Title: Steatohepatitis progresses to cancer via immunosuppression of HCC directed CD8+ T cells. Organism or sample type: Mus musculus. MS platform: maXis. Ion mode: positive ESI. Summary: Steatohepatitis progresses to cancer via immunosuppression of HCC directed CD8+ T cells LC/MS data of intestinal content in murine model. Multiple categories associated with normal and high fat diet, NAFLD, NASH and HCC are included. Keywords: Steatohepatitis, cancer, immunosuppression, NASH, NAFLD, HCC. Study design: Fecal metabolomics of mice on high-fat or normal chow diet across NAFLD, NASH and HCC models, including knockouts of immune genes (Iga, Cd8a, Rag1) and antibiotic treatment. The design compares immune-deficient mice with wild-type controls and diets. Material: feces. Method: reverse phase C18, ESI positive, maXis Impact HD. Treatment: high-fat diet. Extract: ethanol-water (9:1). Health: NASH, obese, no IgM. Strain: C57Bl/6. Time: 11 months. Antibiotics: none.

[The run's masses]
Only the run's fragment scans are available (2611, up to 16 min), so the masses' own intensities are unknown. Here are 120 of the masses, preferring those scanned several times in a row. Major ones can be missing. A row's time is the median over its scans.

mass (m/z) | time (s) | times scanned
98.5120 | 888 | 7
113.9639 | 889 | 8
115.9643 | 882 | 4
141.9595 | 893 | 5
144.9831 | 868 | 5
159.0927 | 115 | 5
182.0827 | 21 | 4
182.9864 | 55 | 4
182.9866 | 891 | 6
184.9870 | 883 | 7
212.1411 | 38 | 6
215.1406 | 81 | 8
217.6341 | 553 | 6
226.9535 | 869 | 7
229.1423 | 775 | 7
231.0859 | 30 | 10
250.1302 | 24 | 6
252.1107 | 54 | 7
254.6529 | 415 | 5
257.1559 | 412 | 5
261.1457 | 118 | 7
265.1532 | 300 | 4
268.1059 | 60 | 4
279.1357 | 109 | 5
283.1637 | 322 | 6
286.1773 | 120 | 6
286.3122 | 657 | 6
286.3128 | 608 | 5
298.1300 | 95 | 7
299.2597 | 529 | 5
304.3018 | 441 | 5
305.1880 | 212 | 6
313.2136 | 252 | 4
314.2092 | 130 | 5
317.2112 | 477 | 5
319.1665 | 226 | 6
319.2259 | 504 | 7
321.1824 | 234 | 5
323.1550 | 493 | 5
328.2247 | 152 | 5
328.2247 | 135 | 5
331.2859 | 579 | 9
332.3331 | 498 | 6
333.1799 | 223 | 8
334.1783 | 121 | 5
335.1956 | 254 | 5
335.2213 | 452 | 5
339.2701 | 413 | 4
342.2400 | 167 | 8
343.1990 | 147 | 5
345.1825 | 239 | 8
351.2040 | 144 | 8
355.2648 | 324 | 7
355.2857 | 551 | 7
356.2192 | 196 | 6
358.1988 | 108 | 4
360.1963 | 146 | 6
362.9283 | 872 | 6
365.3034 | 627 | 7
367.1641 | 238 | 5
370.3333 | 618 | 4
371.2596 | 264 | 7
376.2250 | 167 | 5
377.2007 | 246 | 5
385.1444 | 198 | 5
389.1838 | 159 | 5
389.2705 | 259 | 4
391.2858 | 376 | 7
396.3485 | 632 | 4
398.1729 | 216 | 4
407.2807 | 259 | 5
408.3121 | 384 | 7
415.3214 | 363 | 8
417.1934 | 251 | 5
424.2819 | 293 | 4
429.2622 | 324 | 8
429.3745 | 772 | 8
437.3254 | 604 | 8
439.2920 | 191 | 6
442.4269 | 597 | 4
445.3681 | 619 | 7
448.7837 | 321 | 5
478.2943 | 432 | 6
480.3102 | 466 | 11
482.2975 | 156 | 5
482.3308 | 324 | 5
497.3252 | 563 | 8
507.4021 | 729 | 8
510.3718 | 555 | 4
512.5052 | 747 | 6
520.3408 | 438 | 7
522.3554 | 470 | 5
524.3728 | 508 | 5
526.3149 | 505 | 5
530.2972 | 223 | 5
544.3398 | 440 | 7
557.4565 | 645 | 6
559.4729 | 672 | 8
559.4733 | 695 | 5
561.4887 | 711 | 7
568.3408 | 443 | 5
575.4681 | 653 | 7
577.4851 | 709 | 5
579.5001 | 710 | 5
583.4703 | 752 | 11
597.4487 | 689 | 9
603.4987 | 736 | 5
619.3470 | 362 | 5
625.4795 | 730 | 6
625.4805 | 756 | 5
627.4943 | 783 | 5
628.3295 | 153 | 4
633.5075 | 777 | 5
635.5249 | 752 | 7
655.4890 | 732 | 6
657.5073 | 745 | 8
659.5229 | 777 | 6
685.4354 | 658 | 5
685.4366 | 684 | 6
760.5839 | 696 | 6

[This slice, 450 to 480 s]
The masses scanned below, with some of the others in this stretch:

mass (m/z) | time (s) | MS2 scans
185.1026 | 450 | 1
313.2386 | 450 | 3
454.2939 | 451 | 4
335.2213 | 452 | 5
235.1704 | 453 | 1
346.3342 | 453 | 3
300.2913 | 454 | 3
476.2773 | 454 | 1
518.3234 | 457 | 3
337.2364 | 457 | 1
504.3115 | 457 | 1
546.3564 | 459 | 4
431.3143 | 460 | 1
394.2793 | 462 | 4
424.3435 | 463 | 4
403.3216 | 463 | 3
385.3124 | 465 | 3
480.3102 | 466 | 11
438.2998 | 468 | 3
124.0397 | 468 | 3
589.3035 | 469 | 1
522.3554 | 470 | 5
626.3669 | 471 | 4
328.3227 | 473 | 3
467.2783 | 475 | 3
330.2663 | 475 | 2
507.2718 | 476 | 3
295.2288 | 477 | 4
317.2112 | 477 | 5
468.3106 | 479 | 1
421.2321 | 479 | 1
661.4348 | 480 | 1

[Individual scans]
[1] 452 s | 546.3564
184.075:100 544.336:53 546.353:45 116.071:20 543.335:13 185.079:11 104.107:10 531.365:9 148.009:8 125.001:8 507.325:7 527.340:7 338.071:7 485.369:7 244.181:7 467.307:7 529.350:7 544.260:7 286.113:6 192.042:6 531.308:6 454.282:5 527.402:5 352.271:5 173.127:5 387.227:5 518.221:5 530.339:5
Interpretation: LPC 20:3, C28H52NO7P, [M+H]+; lysophosphatidylcholine by its class-specific fragments. Double-bond position and branching are not determined.
Peaks:
  104.107: C5H14NO+
  116.071: C5H10NO2+
  125.001: C2H6O4P+
  192.042: C6H11NO4P+
  546.353: precursor

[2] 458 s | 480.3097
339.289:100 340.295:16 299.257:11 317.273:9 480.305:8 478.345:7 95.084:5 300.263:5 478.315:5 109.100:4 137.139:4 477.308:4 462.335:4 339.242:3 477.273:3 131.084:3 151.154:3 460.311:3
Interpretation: Level 3: LPE 18:1 | C23H46NO7P | [M+H]+. Double-bond position and branching are not determined.
Peaks:
  109.100: C8H13+
  299.257: C18H35O3+ (loss of C5H12NO4P)
  339.289: C21H39O3+ (loss of C2H8NO4P)
  480.305: precursor

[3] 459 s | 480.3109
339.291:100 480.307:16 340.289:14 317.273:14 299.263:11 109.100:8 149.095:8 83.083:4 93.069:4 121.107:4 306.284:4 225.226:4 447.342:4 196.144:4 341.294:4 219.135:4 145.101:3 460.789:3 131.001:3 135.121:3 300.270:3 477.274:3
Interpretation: [M+H]+ of LPE 18:1, C23H46NO7P (rule-based lipid annotation).
Peaks:
  93.069: C7H9+
  149.095: C10H13O+
  339.291: C21H39O3+ (loss of C2H8NO4P)
  340.289: C20H38NO3+ (loss of C3H9O4P)
  480.307: precursor

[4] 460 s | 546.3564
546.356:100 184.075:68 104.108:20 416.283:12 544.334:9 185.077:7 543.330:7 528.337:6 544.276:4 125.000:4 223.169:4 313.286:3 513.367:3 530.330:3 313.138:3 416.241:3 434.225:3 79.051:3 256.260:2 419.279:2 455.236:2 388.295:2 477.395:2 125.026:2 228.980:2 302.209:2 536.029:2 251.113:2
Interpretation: Lipid: LPC 20:3 (C28H52NO7P, [M+H]+).
Peaks:
  104.108: C5H14NO+
  125.000: C2H6O4P+
  223.169: C14H23O2+
  530.330: C27H49NO7P+ (loss of CH4)
  546.356: precursor

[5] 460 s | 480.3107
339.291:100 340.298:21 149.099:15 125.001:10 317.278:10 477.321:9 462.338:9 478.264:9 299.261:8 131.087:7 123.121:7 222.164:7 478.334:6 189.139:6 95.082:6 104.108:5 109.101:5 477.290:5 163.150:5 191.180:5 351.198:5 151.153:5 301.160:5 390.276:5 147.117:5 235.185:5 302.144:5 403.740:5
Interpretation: lysophosphatidylethanolamine; LPE 18:1; C23H46NO7P; [M+H]+. The chain is known only by its carbons and double bonds.
Peaks:
  109.101: C8H13+
  131.087: C10H11+
  147.117: C11H15+
  163.150: C12H19+
  191.180: C14H23+
  299.261: C18H35O3+ (loss of C5H12NO4P)
  339.291: C21H39O3+ (loss of C2H8NO4P)
  351.198: C16H32O6P+ (loss of C7H15NO)
  390.276: C20H41NO4P+ (loss of C3H6O3)

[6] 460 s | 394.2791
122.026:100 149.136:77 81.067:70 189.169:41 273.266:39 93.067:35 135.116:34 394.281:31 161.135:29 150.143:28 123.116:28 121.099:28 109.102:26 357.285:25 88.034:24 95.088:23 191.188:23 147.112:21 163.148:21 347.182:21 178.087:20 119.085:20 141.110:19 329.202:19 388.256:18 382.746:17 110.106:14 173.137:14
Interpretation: Ion formula probably C23H40NO2S+. Some main peaks are unassigned, so the spectrum may be mixed.

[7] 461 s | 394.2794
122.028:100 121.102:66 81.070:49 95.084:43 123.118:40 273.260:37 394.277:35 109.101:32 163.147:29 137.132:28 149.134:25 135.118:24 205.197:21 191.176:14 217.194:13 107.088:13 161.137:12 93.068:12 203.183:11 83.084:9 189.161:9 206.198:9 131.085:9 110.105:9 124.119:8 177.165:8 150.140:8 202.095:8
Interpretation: [M+H]+ of C23H39NO2S; best candidate, uncertain: S-geranylgeranyl-cysteine, CC(C)=CCCC(C)=CCCC(C)=CCCC(C)=CCSCC(N)C(=O)O.
Peaks:
  81.070: C6H9+
  83.084: C6H11+
  95.084: C7H11+
  109.101: C8H13+
  121.102: C9H13+
  122.028: C3H8NO2S+
  123.118: C9H15+
  131.085: C10H11+
  135.118: C10H15+
  137.132: C10H17+
  149.134: C11H17+
  161.137: C9H21S+
  163.147: C12H19+
  177.165: C13H21+
  203.183: C12H27S+ (loss of C11H13NO2)
  205.197: C15H25+ (loss of C8H15NO2S)
  217.194: C16H25+ (loss of C7H15NO2S)
  394.277: precursor
Chance of each structure for C23H39NO2S [M+H]+:
  S-geranylgeranyl-cysteine, CC(C)=CCCC(C)=CCCC(C)=CCCC(C)=CCSCC(N)C(=O)O (0.55)
  CC(C)=CCCC(C)=CCC(C=C(C)CCC=C(C)C)SCC(N)C(=O)O (0.06)
  CC(C)=CCCC(C)=CCCC(C)=CCCC(C)=CCNC(CS)C(=O)O (0.05)
  CC(C)=CCCC(C)=CCCC(C)=CCCC(C)=CCOC(=O)C(N)CS (0.03)
  other (0.31)

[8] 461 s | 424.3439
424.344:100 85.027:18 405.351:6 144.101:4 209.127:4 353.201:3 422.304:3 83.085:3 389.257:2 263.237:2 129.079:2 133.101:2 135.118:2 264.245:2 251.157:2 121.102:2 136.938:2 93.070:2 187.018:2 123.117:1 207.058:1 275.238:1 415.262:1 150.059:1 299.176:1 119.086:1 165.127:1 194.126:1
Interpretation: Ion formula probably C25H46NO4+.

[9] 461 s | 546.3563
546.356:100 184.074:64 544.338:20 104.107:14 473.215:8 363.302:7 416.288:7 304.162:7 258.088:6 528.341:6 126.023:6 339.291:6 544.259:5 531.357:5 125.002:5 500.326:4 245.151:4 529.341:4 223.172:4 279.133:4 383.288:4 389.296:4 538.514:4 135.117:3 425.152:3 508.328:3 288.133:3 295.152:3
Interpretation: [M+H]+ of LPC 20:3, C28H52NO7P (rule-based lipid annotation).
Peaks:
  104.107: C5H14NO+
  125.002: C2H6O4P+
  135.117: C10H15+
  184.074: C5H15NO4P+
  223.172: C14H23O2+
  258.088: C11H17NO4P+
  339.291: C21H39O3+
  363.302: C20H44O3P+ (loss of C8H9NO4)
  546.356: precursor

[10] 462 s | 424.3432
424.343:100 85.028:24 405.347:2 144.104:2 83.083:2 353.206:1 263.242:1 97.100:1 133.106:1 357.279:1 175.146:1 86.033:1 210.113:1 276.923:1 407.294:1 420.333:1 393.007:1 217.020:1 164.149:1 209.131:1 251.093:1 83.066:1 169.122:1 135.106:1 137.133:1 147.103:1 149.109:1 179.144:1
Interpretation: Ion formula C25H46NO4+; adduct and structure open.
Peaks:
  85.028: C4H5O2+
  144.104: C7H14NO2+
  210.113: C11H16NO3+
  357.279: C24H37O2+
  424.343: precursor

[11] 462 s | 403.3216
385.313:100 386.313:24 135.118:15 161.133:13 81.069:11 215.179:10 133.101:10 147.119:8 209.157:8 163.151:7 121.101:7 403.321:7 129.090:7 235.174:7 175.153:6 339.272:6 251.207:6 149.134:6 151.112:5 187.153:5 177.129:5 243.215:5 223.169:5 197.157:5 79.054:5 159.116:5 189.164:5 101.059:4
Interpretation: Ion formula C26H43O3+; adduct and structure open.
Peaks:
  79.054: C6H7+
  81.069: C6H9+
  101.059: C5H9O2+
  121.101: C9H13+
  129.090: C7H13O2+
  133.101: C10H13+
  135.118: C10H15+
  147.119: C11H15+
  149.134: C11H17+
  151.112: C10H15O+
  161.133: C12H17+
  177.129: C12H17O+
  189.164: C14H21+
  209.157: C13H21O2+ (loss of C13H22O)
  215.179: C16H23+ (loss of C10H20O3)
  223.169: C14H23O2+ (loss of C12H20O)
  339.272: C24H35O+
  385.313: C26H41O2+ (loss of H2O)
  403.321: precursor

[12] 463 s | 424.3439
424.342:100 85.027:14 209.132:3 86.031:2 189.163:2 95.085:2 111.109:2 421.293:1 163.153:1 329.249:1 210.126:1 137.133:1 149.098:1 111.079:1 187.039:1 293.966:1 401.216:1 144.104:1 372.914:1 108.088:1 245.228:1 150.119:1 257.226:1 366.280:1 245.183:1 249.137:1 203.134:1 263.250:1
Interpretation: Ion formula probably C25H46NO4+.

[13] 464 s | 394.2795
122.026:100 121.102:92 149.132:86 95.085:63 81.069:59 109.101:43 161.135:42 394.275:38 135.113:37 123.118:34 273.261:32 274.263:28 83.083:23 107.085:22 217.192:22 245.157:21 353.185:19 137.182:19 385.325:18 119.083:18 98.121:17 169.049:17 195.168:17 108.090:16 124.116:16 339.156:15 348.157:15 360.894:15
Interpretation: Ion formula probably C23H40NO2S+.
Peaks:
  81.069: C6H9+
  95.085: C7H11+
  107.085: C8H11+
  109.101: C8H13+
  121.102: C9H13+
  122.026: C6H4NO2+
  123.118: C9H15+
  149.132: C11H17+
  161.135: C12H17+
  394.275: precursor
Chance of each structure for C23H39NO2S [M+H]+:
  S-geranylgeranyl-cysteine, CC(C)=CCCC(C)=CCCC(C)=CCCC(C)=CCSCC(N)C(=O)O (0.43)
  CC(C)=CCCC(C)=CCCC(C)=CCCC(C)=CCOC(=O)C(N)CS (0.04)
  other (0.53)

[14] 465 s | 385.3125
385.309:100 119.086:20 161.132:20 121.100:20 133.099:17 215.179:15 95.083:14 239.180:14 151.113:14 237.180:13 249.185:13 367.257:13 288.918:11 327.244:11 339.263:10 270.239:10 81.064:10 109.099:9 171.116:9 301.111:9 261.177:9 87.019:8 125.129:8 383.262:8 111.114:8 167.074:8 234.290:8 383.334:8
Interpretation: Ion formula probably C26H41O2+. This scan alone may not settle the call.

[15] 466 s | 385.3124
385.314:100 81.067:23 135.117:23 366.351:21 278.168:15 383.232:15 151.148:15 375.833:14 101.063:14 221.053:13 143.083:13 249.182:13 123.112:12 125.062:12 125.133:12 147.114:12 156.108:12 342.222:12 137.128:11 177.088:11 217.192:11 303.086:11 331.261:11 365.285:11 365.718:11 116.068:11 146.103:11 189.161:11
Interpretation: Ion formula C26H41O2+; adduct and structure open. This scan alone may not settle the call. Some main peaks are unassigned, so the spectrum may be mixed.

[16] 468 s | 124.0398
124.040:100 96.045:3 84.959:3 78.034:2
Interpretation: [M+H]+ of C6H5NO2; best candidate, uncertain: Picolinic acid, O=C(O)c1ccccn1.
Peaks:
  78.034: C5H4N+ (loss of CH2O2)
  96.045: C5H6NO+ (loss of CO)
  124.040: precursor
Chance of each structure for C6H5NO2 [M+H]+:
  Picolinic acid, O=C(O)c1ccccn1 (0.53)
  other (0.47)

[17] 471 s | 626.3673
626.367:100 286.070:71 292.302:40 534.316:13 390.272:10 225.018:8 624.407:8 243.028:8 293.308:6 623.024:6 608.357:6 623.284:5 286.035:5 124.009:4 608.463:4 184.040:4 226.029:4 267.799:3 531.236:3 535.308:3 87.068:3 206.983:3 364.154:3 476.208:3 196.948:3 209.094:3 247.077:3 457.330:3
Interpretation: Tentative formulas, best first: C36H53NO6P+ 0.09.

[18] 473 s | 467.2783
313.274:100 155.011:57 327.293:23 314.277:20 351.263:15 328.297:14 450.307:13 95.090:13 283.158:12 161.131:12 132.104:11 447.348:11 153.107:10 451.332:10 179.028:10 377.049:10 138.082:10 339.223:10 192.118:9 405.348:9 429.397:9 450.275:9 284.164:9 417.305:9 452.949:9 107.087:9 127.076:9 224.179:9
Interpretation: Ion formula C22H44O8P+; adduct and structure open. This scan alone may not settle the call.
Peaks:
  107.087: C8H11+
  127.076: C7H11O2+
  155.011: C3H8O5P+
  313.274: C19H37O3+ (loss of C3H7O5P)
  327.293: C20H39O3+ (loss of C2H5O5P)

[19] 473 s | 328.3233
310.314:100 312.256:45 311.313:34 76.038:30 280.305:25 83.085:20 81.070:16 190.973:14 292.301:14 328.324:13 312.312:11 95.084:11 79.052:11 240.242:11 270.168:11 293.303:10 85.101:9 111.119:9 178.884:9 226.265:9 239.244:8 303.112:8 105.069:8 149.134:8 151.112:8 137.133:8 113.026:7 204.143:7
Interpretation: Ion formula probably C20H42NO2+.
Peaks:
  76.038: C2H6NO2+
  81.070: C6H9+
  83.085: C6H11+
  85.101: C6H13+
  95.084: C7H11+
  105.069: C8H9+
  137.133: C10H17+
  149.134: C11H17+
  151.112: C10H15O+
  292.301: C20H38N+ (loss of 2 H2O)
  310.314: C20H40NO+ (loss of H2O)
  328.324: precursor

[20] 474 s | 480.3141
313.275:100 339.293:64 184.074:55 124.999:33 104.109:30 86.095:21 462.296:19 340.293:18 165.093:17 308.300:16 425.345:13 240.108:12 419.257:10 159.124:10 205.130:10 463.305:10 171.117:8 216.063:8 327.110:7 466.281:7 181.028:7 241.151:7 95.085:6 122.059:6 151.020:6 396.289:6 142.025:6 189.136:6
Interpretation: Ion formula C23H47NO7P+; adduct and structure open. This scan alone may not settle the call.
Peaks:
  95.085: C7H11+
  104.109: C5H14NO+
  122.059: C7H8NO+
  124.999: C2H6O4P+
  165.093: C10H13O2+
  171.117: C13H15+
  184.074: C5H15NO4P+
  216.063: C5H15NO6P+
  313.275: C19H37O3+ (loss of C4H10NO4P)
  339.293: C21H39O3+ (loss of C2H8NO4P)
  396.289: C19H43NO5P+ (loss of C4H4O2)
  419.257: C21H40O6P+ (loss of C2H7NO)
  462.296: C23H45NO6P+ (loss of H2O)

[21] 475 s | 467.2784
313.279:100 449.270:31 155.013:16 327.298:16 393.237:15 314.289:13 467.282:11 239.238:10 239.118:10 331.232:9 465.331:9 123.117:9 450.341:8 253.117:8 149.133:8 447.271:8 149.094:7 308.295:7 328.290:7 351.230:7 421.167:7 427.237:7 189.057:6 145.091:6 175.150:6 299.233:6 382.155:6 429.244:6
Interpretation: Ion formula probably C22H44O8P+. This scan alone may not settle the call.

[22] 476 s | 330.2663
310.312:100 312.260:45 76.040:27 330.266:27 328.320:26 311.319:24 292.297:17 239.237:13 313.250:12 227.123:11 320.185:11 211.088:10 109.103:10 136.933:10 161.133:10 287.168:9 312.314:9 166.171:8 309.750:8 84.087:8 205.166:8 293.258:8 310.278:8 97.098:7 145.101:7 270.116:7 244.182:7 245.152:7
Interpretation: Ion formula C18H36NO4+; adduct and structure open. This scan alone may not settle the call. Some main peaks are unassigned, so the spectrum may be mixed.

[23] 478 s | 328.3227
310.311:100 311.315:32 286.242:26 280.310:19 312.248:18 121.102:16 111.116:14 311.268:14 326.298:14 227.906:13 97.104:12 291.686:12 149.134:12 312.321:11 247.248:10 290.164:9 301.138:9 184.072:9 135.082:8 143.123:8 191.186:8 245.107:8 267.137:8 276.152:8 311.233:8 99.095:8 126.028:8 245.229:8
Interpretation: Ion formula C20H42NO2+; adduct and structure open.

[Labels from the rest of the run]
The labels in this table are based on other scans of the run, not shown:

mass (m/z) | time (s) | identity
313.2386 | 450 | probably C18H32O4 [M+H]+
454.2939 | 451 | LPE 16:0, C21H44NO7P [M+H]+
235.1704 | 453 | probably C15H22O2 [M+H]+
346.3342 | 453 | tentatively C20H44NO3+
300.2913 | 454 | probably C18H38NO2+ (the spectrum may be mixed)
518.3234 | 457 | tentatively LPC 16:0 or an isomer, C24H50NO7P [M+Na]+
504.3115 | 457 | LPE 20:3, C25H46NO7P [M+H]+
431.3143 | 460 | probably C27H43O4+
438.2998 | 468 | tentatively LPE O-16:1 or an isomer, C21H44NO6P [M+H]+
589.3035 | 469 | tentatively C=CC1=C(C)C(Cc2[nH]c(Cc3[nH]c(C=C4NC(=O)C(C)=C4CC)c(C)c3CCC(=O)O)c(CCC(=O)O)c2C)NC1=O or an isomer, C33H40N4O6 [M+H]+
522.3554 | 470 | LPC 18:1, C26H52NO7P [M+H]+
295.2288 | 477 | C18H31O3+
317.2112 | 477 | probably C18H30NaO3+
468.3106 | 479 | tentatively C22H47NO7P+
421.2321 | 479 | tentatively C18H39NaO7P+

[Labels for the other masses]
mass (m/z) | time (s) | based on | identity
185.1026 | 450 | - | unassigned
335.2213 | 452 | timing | probably [M+Na]+ of the molecule that gives 313.2386 (C18H32O4)
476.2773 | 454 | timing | probably [M+Na]+ of the molecule that gives 454.2939 (LPE 16:0)
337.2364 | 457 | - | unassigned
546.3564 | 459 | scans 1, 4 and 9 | LPC 20:3, C28H52NO7P [M+H]+
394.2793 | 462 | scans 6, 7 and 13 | tentatively S-geranylgeranyl-cysteine, C23H39NO2S [M+H]+
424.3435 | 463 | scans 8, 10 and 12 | tentatively C25H46NO4+
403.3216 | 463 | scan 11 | C26H43O3+
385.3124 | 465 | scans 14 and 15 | tentatively C26H41O2+
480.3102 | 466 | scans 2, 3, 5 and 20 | LPE 18:1, C23H46NO7P [M+H]+
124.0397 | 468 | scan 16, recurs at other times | tentatively Picolinic acid, C6H5NO2 [M+H]+ (perhaps background, or a peak's tail)
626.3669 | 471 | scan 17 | unassigned
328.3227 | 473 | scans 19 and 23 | tentatively C20H42NO2+
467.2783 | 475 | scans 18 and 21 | probably C22H44O8P+
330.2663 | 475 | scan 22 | probably C18H36NO4+ (the spectrum may be mixed)
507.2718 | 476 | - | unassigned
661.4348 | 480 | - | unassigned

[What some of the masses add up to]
- At 450 s, 2 masses probably come from one molecule, C18H32O4: 313.2386 [M+H]+ and 335.2213 [M+Na]+.
- At 451 s, 2 masses probably come from one molecule, LPE 16:0 (C21H44NO7P): 454.2939 [M+H]+ and 476.2773 [M+Na]+.